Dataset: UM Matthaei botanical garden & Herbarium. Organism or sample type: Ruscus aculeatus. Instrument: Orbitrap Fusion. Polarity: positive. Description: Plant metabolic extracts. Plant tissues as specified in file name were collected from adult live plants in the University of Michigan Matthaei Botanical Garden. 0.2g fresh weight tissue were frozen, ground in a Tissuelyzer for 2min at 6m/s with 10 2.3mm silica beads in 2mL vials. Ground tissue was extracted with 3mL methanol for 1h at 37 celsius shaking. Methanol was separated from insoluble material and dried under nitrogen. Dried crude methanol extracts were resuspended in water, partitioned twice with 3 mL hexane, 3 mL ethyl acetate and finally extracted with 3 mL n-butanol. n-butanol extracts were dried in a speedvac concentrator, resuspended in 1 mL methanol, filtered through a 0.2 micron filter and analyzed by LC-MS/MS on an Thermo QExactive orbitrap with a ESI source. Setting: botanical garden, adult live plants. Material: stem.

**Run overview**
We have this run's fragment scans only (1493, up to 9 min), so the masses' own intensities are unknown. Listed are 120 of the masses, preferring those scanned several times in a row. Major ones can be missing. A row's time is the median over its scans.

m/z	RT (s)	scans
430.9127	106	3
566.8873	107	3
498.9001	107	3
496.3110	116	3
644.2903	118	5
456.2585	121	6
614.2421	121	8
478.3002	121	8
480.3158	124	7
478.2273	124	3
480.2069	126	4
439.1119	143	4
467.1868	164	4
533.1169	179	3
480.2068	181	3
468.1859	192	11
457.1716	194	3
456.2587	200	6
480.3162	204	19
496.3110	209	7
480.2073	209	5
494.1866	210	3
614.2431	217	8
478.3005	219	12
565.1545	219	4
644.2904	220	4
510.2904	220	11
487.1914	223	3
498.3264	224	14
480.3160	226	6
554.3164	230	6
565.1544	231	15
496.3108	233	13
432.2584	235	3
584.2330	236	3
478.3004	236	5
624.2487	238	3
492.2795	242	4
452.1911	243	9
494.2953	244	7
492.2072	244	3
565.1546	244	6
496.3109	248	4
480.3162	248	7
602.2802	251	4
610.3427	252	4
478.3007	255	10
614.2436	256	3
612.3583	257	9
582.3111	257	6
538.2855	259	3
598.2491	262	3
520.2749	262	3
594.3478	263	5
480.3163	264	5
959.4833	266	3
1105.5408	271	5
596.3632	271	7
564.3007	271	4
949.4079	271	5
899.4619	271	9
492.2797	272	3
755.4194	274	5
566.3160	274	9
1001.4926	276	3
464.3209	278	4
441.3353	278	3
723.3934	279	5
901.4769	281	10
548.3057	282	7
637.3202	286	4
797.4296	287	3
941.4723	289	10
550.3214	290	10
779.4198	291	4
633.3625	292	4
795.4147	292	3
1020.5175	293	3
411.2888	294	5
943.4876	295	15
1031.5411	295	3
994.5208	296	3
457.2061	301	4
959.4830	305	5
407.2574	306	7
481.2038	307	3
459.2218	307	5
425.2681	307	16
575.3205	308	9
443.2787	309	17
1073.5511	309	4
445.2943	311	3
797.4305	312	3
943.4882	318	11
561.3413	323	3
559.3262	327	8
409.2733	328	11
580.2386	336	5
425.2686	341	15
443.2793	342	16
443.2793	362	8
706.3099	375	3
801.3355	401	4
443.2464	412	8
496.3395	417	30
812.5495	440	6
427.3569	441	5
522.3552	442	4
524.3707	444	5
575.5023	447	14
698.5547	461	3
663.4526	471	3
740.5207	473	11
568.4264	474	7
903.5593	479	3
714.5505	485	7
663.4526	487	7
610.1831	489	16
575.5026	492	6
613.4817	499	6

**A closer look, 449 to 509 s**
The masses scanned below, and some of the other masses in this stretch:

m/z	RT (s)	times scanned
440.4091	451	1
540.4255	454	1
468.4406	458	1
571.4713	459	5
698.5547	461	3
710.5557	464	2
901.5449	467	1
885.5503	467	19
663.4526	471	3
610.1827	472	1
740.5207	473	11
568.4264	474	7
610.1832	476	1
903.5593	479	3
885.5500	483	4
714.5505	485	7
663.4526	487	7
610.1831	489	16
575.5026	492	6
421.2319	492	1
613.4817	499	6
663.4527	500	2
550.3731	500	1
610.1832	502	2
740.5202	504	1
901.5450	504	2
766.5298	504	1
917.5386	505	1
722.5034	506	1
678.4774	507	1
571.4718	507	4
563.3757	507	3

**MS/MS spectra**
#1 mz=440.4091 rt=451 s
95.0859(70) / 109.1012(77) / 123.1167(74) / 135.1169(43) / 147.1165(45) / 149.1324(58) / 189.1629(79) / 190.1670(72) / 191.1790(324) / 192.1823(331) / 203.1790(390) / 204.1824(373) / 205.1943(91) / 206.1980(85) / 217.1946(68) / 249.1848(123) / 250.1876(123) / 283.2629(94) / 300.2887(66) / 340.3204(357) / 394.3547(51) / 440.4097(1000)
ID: Best ion formula, uncertain: C27H54NO3+.
Peak formulas, by exact mass:
440.4097: C27H54NO3+ (precursor)
340.3204: C21H42NO2+ (C6H12O lost)
300.2887: C18H38NO2+ (C9H16O lost)
283.2629: C18H35O2+ (C9H19NO lost)
217.1946: C16H25+
205.1943: C15H25+
203.1790: C15H23+
191.1790: C14H23+
189.1629: C14H21+
149.1324: C11H17+
147.1165: C11H15+
135.1169: C10H15+
123.1167: C9H15+
109.1012: C8H13+
95.0859: C7H11+

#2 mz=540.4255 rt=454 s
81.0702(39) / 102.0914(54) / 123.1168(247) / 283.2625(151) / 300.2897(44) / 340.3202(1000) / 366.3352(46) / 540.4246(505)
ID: Composition C31H58NO6+; not identified further. Class: Fatty Acyls.
Peak formulas, by exact mass:
540.4246: C31H58NO6+ (precursor)
366.3352: C23H44NO2+ (C8H14O4 lost)
340.3202: C21H42NO2+
300.2897: C18H38NO2+
283.2625: C18H35O2+
123.1168: C9H15+
102.0914: C5H12NO+

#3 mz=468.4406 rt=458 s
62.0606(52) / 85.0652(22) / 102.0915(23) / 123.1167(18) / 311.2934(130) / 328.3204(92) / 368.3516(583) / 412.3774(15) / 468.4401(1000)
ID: Likely CCCCCCCCCCCCCCCCCC(=O)OCCN1C(C)(C)CC(O)CC1(C)C or a close isomer (C29H57NO3, [M+H]+). Class: Fatty Acyls.
Peak formulas, by exact mass:
468.4401: C29H58NO3+ (precursor)
368.3516: C23H46NO2+ (C6H12O lost)
328.3204: C20H42NO2+ (C9H16O lost)
311.2934: C20H39O2+ (C9H19NO lost)
102.0915: C5H12NO+
62.0606: C2H8NO+

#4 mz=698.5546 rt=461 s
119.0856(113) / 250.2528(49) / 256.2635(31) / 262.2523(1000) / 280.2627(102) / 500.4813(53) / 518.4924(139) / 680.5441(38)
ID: Likely formula C40H75NO8 ([M+H]+, ion C40H76NO8+).
Peak formulas, by exact mass:
518.4924: C34H64NO2+ (C6H12O6 lost)
500.4813: C34H62NO+ (C6H14O7 lost)
280.2627: C18H34NO+
262.2523: C18H32N+
250.2528: C17H32N+
119.0856: C9H11+

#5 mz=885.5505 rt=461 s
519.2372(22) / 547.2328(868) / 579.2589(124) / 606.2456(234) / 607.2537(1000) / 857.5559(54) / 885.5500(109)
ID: Tentatively Pheophytin-b, C=Cc1c(C)c2cc3nc(c4c5[nH]c(cc6nc(cc1[nH]2)C(C=O)=C6CC)c(C)c5C(=O)C4C(=O)OC)C(CCC(=O)OCC=C(C)CCCC(C)CCCC(C)CCCC(C)C)C3C or a related isomer (C55H72N4O6, [M+H]+). Class: Tetrapyrroles and derivatives.
Peak formulas, by exact mass:
885.5500: C55H73N4O6+ (precursor)
857.5559: C54H73N4O5+ (CO lost)
607.2537: C35H35N4O6+
606.2456: C35H34N4O6+•
579.2589: C34H35N4O5+
547.2328: C33H31N4O4+

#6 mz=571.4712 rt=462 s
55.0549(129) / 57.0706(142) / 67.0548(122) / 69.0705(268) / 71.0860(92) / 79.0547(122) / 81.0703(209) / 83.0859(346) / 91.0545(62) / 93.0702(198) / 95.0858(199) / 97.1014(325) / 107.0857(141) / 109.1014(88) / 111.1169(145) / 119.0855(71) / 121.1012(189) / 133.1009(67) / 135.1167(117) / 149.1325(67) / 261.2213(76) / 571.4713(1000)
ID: Best ion formula, uncertain: C37H63O4+.
Peak formulas, by exact mass:
571.4713: C37H63O4+ (precursor)
261.2213: C18H29O+
149.1325: C11H17+
135.1167: C10H15+
133.1009: C10H13+
121.1012: C9H13+
119.0855: C9H11+
111.1169: C8H15+
109.1014: C8H13+
107.0857: C8H11+
97.1014: C7H13+
95.0858: C7H11+
93.0702: C7H9+
91.0545: C7H7+
83.0859: C6H11+
81.0703: C6H9+
79.0547: C6H7+
71.0860: C5H11+
69.0705: C5H9+
67.0548: C5H7+
57.0706: C4H9+
55.0549: C4H7+

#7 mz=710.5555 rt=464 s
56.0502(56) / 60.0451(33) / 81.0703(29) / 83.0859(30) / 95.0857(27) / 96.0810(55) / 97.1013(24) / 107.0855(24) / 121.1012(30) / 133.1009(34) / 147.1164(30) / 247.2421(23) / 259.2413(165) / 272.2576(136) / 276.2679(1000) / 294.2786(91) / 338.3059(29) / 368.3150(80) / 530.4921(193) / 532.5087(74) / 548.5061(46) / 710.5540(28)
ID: Composition C41H76NO8+; not identified further. Class: Sphingolipids.
Peak formulas, by exact mass:
710.5540: C41H76NO8+ (precursor)
532.5087: C35H66NO2+ (C6H10O6 lost)
530.4921: C35H64NO2+ (C6H12O6 lost)
368.3150: C22H42NO3+
294.2786: C19H36NO+
276.2679: C19H34N+
272.2576: C16H34NO2+
259.2413: C19H31+
96.0810: C6H10N+
56.0502: C3H6N+

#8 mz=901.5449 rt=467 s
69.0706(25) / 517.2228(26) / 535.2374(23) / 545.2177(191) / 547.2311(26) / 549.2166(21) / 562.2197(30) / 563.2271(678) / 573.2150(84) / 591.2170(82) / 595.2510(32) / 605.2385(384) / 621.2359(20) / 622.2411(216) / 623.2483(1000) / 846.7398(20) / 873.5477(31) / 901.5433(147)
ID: Tentatively C=CC1=C(C)C2=NC1=CC1=NC(=C(CC)C1=CO)C=c1[nH]c3c(c1C)C(=O)C(O)(C(=O)OC)C=3C1=NC(=C2)C(C)C1CCC(=O)OCC=C(C)CCCC(C)CCCC(C)CCCC(C)C or a related isomer (C55H72N4O7, [M+H]+).
Peak formulas, by exact mass:
901.5433: C55H73N4O7+ (precursor)
623.2483: C35H35N4O7+
622.2411: C35H34N4O7+•
605.2385: C35H33N4O6+
563.2271: C33H31N4O5+
545.2177: C33H29N4O4+

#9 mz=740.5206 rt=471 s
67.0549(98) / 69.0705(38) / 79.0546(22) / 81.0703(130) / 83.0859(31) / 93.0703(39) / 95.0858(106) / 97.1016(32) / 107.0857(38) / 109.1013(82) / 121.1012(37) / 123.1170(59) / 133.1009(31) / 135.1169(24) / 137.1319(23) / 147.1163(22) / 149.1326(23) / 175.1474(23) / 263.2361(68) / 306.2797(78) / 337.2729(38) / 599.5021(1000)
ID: Level 3: PE 36:4 | C41H74NO8P | [M+H]+.
Peak formulas, by exact mass:
599.5021: C39H67O4+ (C2H8NO4P lost)
306.2797: C20H36NO+
263.2361: C18H31O+
123.1170: C9H15+
109.1013: C8H13+
95.0858: C7H11+
81.0703: C6H9+
67.0549: C5H7+

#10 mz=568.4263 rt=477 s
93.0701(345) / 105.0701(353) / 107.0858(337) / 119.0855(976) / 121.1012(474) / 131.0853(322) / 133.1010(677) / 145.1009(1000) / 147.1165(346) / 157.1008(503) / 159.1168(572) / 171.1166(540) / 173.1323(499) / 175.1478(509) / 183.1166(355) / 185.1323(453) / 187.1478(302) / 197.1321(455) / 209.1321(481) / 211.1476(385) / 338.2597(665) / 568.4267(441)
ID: Fragments with one fitting formula: 173.1323 C13H17+, 171.1166 C13H15+, 159.1168 C12H15+, 157.1008 C12H13+, 147.1165 C11H15+, 145.1009 C11H13+, 133.1010 C10H13+, 131.0853 C10H11+, 121.1012 C9H13+, 119.0855 C9H11+, 107.0858 C8H11+, 105.0701 C8H9+, 93.0701 C7H9+. Formula candidates: C36H59NO2P+ 0.13.

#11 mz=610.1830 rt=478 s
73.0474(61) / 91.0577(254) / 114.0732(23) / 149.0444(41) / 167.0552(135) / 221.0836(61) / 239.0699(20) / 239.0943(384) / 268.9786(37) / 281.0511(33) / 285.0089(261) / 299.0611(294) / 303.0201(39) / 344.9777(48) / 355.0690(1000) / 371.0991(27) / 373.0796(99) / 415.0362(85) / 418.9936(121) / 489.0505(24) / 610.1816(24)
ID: Likely siloxane background ion.

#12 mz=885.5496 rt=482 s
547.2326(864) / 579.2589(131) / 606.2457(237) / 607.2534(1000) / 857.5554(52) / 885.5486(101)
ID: Tentatively Pheophytin-b, C=Cc1c(C)c2cc3nc(c4c5[nH]c(cc6nc(cc1[nH]2)C(C=O)=C6CC)c(C)c5C(=O)C4C(=O)OC)C(CCC(=O)OCC=C(C)CCCC(C)CCCC(C)CCCC(C)C)C3C or a related isomer (C55H72N4O6, [M+H]+). Class: Tetrapyrroles and derivatives.
Peak formulas, by exact mass:
885.5486: C55H73N4O6+ (precursor)
857.5554: C54H73N4O5+ (CO lost)
607.2534: C35H35N4O6+
606.2457: C35H34N4O6+•
579.2589: C34H35N4O5+
547.2326: C33H31N4O4+

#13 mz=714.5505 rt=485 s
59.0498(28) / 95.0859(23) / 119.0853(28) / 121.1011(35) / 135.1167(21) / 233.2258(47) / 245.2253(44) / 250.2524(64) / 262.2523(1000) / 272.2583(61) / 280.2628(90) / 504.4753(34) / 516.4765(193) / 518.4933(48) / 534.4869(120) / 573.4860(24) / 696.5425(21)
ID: A weak lead: HexCer 34:2;O3, C40H75NO9, [M+H]+.
Peak formulas, by exact mass:
534.4869: C34H64NO3+ (C6H12O6 lost)
518.4933: C34H64NO2+ (C6H12O7 lost)
516.4765: C34H62NO2+ (C6H14O7 lost)
280.2628: C18H34NO+
272.2583: C16H34NO2+
262.2523: C18H32N+
250.2524: C17H32N+
245.2253: C18H29+
233.2258: C17H29+

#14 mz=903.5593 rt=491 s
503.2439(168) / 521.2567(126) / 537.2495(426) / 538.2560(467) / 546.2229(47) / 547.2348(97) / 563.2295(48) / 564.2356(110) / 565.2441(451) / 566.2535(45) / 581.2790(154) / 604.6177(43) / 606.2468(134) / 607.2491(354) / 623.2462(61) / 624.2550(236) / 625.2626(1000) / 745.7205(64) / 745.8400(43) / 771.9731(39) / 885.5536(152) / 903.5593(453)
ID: Best ion formula, uncertain: C55H75N4O7+. Class: Tetrapyrroles and derivatives.
Peak formulas, by exact mass:
903.5593: C55H75N4O7+ (precursor)
885.5536: C55H73N4O6+ (H2O lost)
624.2550: C35H36N4O7+•
581.2790: C36H39NO6+•
566.2535: C35H36NO6+
565.2441: C33H33N4O5+
563.2295: C33H31N4O5+
546.2229: C30H32N3O7+
538.2560: C29H36N3O7+
537.2495: C32H33N4O4+
521.2567: C34H35NO4+•

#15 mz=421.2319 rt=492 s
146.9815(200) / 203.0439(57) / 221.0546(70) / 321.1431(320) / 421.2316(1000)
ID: Likely formula C18H39O7P ([M+Na]+, ion C18H39NaO7P+). Class: Organic phosphoric acids and derivatives.
Peak formulas, by exact mass:
421.2316: C18H39NaO7P+ (precursor)
321.1431: C12H27NaO6P+ (C6H12O lost)
221.0546: C6H15NaO5P+
203.0439: C6H13NaO4P+
146.9815: C2H5NaO4P+
Ranked candidates for C18H39O7P [M+Na]+:
Tri(butoxyethyl)phosphate, CCCCOCCOP(=O)(OCCOCCCC)OCCOCCCC, p=17%
not listed, p=83%

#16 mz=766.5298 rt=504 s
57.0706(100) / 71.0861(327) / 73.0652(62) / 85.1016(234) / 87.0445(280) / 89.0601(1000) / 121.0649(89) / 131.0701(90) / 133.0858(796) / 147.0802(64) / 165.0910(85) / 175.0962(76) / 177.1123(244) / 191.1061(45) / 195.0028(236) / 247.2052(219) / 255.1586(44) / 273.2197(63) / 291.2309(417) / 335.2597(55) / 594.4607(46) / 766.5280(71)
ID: Tentatively CCCCCCCCCc1ccc(OCCOCCOCCOCCOCCOCCOCCOCCOCCOCCOCCOCCO)cc1 or a related isomer (C39H72O13, [M+NH4]+).
Peak formulas, by exact mass:
766.5280: C39H76NO13+ (precursor)
291.2309: C19H31O2+
255.1586: C14H23O4+
247.2052: C17H27O+
191.1061: C12H15O2+
177.1123: C8H17O4+
175.0962: C8H15O4+
165.0910: C10H13O2+
147.0802: C10H11O+
133.0858: C6H13O3+
131.0701: C6H11O3+
121.0649: C8H9O+
89.0601: C4H9O2+
87.0445: C4H7O2+
85.1016: C6H13+
73.0652: C4H9O+
71.0861: C5H11+
57.0706: C4H9+
Ranked candidates for C39H72O13 [M+NH4]+:
CCCCCCCCCc1ccc(OCCOCCOCCOCCOCCOCCOCCOCCOCCOCCOCCOCCO)cc1, p=33%
CCCCCCC(C)(C)c1ccc(OCCOCCOCCOCCOCCOCCOCCOCCOCCOCCOCCOCCO)cc1, p=4%
not listed, p=63%

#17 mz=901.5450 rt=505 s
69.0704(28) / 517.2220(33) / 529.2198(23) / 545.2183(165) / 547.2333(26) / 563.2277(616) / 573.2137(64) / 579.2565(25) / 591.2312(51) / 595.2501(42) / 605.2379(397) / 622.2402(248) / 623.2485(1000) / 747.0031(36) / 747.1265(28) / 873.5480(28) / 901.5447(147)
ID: Best ion formula, uncertain: C55H73N4O7+.
Peak formulas, by exact mass:
901.5447: C55H73N4O7+ (precursor)
623.2485: C35H35N4O7+
622.2402: C35H34N4O7+•
605.2379: C35H33N4O6+
573.2137: C34H29N4O5+
563.2277: C33H31N4O5+
545.2183: C33H29N4O4+
Ranked candidates for C55H72N4O7 [M+H]+:
C=CC1=C(C)C2=NC1=CC1=NC(=C(CC)C1=CO)C=c1[nH]c3c(c1C)C(=O)C(O)(C(=O)OC)C=3C1=NC(=C2)C(C)C1CCC(=O)OCC=C(C)CCCC(C)CCCC(C)CCCC(C)C, p=50%
not listed, p=50%

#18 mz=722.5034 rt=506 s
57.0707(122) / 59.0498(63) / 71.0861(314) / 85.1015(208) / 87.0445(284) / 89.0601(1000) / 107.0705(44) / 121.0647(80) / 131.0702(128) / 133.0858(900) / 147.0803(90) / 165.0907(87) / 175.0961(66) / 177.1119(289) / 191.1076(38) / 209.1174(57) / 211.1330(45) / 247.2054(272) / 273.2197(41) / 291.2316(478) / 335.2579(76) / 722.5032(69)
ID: Tentatively CCCCCCCCCc1ccc(OCCOCCOCCOCCOCCOCCOCCOCCOCCOCCOCCO)cc1 or a related isomer (C37H68O12, [M+NH4]+). Class: Phenol ethers.
Peak formulas, by exact mass:
722.5032: C37H72NO12+ (precursor)
335.2579: C21H35O3+
291.2316: C19H31O2+
247.2054: C17H27O+
211.1330: C12H19O3+
209.1174: C12H17O3+
177.1119: C8H17O4+
175.0961: C8H15O4+
165.0907: C10H13O2+
147.0803: C10H11O+
133.0858: C6H13O3+
131.0702: C6H11O3+
121.0647: C8H9O+
107.0705: C4H11O3+
89.0601: C4H9O2+
87.0445: C4H7O2+
85.1015: C6H13+
71.0861: C5H11+
59.0498: C3H7O+
57.0707: C4H9+
Ranked candidates for C37H68O12 [M+NH4]+:
CCCCCCCCCc1ccc(OCCOCCOCCOCCOCCOCCOCCOCCOCCOCCOCCO)cc1, p=37%
CCCCCCC(C)(C)c1ccc(OCCOCCOCCOCCOCCOCCOCCOCCOCCOCCOCCO)cc1, p=11%
CCC(C)CCC(CC)c1ccc(OCCOCCOCCOCCOCCOCCOCCOCCOCCOCCOCCO)cc1, p=6%
not listed, p=46%

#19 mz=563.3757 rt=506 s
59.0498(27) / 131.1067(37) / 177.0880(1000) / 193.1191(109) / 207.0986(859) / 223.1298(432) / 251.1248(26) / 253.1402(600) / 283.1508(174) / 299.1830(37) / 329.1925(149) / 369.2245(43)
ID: Formula candidates: C27H56NaO10+ 0.65. Top candidate: [M+Na]+ of C27H56O10.

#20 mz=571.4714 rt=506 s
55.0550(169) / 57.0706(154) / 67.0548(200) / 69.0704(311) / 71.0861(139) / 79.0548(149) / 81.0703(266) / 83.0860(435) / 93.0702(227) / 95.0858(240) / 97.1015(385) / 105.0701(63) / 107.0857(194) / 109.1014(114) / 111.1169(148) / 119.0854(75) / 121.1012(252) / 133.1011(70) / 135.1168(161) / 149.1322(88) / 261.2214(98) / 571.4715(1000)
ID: Best ion formula, uncertain: C37H63O4+.
Peak formulas, by exact mass:
571.4715: C37H63O4+ (precursor)
261.2214: C18H29O+
149.1322: C11H17+
135.1168: C10H15+
133.1011: C10H13+
121.1012: C9H13+
119.0854: C9H11+
111.1169: C8H15+
109.1014: C8H13+
107.0857: C8H11+
105.0701: C8H9+
97.1015: C7H13+
95.0858: C7H11+
93.0702: C7H9+
83.0860: C6H11+
81.0703: C6H9+
79.0548: C6H7+
71.0861: C5H11+
69.0704: C5H9+
67.0548: C5H7+
57.0706: C4H9+
55.0550: C4H7+

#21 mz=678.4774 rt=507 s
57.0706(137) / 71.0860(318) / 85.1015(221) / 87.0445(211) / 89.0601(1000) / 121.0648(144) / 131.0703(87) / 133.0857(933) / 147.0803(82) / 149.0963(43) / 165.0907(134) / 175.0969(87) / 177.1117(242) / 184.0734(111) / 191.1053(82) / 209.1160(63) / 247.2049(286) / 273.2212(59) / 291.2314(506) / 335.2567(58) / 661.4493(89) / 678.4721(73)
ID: Likely formula C35H64O11 ([M+NH4]+, ion C35H68NO11+). Class: Phenol ethers.
Peak formulas, by exact mass:
678.4721: C35H68NO11+ (precursor)
661.4493: C35H65O11+ (NH3 lost)
335.2567: C21H35O3+
291.2314: C19H31O2+
273.2212: C19H29O+
247.2049: C17H27O+
177.1117: C8H17O4+
175.0969: C8H15O4+
165.0907: C10H13O2+
149.0963: C10H13O+
147.0803: C10H11O+
133.0857: C6H13O3+
131.0703: C6H11O3+
121.0648: C8H9O+
89.0601: C4H9O2+
87.0445: C4H7O2+
85.1015: C6H13+
71.0860: C5H11+
57.0706: C4H9+
Ranked candidates for C35H64O11 [M+NH4]+:
CCCCCCCCCc1ccc(OCCOCCOCCOCCOCCOCCOCCOCCOCCOCCO)cc1, p=29%
CCCCCCC(C)(C)c1ccc(OCCOCCOCCOCCOCCOCCOCCOCCOCCOCCO)cc1, p=14%
CC(C)C(C)CC(C)(C)c1ccc(OCCOCCOCCOCCOCCOCCOCCOCCOCCOCCO)cc1, p=6%
CC(C)CCCCCCc1ccc(OCCOCCOCCOCCOCCOCCOCCOCCOCCOCCO)cc1, p=3%
not listed, p=48%

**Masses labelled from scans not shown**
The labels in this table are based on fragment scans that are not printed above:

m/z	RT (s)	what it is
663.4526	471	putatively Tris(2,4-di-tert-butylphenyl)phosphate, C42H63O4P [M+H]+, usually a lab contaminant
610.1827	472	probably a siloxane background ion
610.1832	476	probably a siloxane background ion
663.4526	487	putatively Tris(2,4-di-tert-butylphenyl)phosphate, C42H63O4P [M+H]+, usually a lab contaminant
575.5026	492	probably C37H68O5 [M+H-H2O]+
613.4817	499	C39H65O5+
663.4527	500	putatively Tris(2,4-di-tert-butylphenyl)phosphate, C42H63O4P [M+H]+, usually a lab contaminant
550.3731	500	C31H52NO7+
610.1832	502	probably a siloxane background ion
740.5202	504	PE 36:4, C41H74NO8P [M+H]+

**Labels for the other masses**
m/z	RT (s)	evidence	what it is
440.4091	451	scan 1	tentatively C27H54NO3+
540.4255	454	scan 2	C31H58NO6+
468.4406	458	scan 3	likely CCCCCCCCCCCCCCCCCC(=O)OCCN1C(C)(C)CC(O)CC1(C)C or an isomer, C29H57NO3 [M+H]+, usually a lab contaminant
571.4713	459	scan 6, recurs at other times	tentatively C37H63O4+ (perhaps background, or a peak's tail)
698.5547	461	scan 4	probably C40H75NO8 [M+H]+
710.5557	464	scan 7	C41H76NO8+
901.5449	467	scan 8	tentatively C=CC1=C(C)C2=NC1=CC1=NC(=C(CC)C1=CO)C=c1[nH]c3c(c1C)C(=O)C(O)(C(=O)OC)C=3C1=NC(=C2)C(C)C1CCC(=O)OCC=C(C)CCCC(C)CCCC(C)CCCC(C)C or an isomer, C55H72N4O7 [M+H]+
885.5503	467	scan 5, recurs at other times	tentatively Pheophytin-b or an isomer, C55H72N4O6 [M+H]+ (perhaps background, or a peak's tail)
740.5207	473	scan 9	PE 36:4, C41H74NO8P [M+H]+
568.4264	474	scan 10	unassigned
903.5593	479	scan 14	tentatively C55H75N4O7+
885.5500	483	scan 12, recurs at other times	tentatively Pheophytin-b or an isomer, C55H72N4O6 [M+H]+ (perhaps background, or a peak's tail)
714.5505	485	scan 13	tentatively HexCer 34:2;O3, C40H75NO9 [M+H]+
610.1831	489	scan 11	probably a siloxane background ion
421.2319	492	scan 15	probably C18H39O7P [M+Na]+
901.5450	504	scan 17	tentatively C55H73N4O7+
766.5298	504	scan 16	tentatively CCCCCCCCCc1ccc(OCCOCCOCCOCCOCCOCCOCCOCCOCCOCCOCCOCCO)cc1 or an isomer, C39H72O13 [M+NH4]+, usually a lab contaminant
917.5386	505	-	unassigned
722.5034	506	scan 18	tentatively CCCCCCCCCc1ccc(OCCOCCOCCOCCOCCOCCOCCOCCOCCOCCOCCO)cc1 or an isomer, C37H68O12 [M+NH4]+, usually a lab contaminant
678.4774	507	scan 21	probably C35H64O11 [M+NH4]+
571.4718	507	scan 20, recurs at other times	tentatively C37H63O4+ (perhaps background, or a peak's tail)
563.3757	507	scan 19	unassigned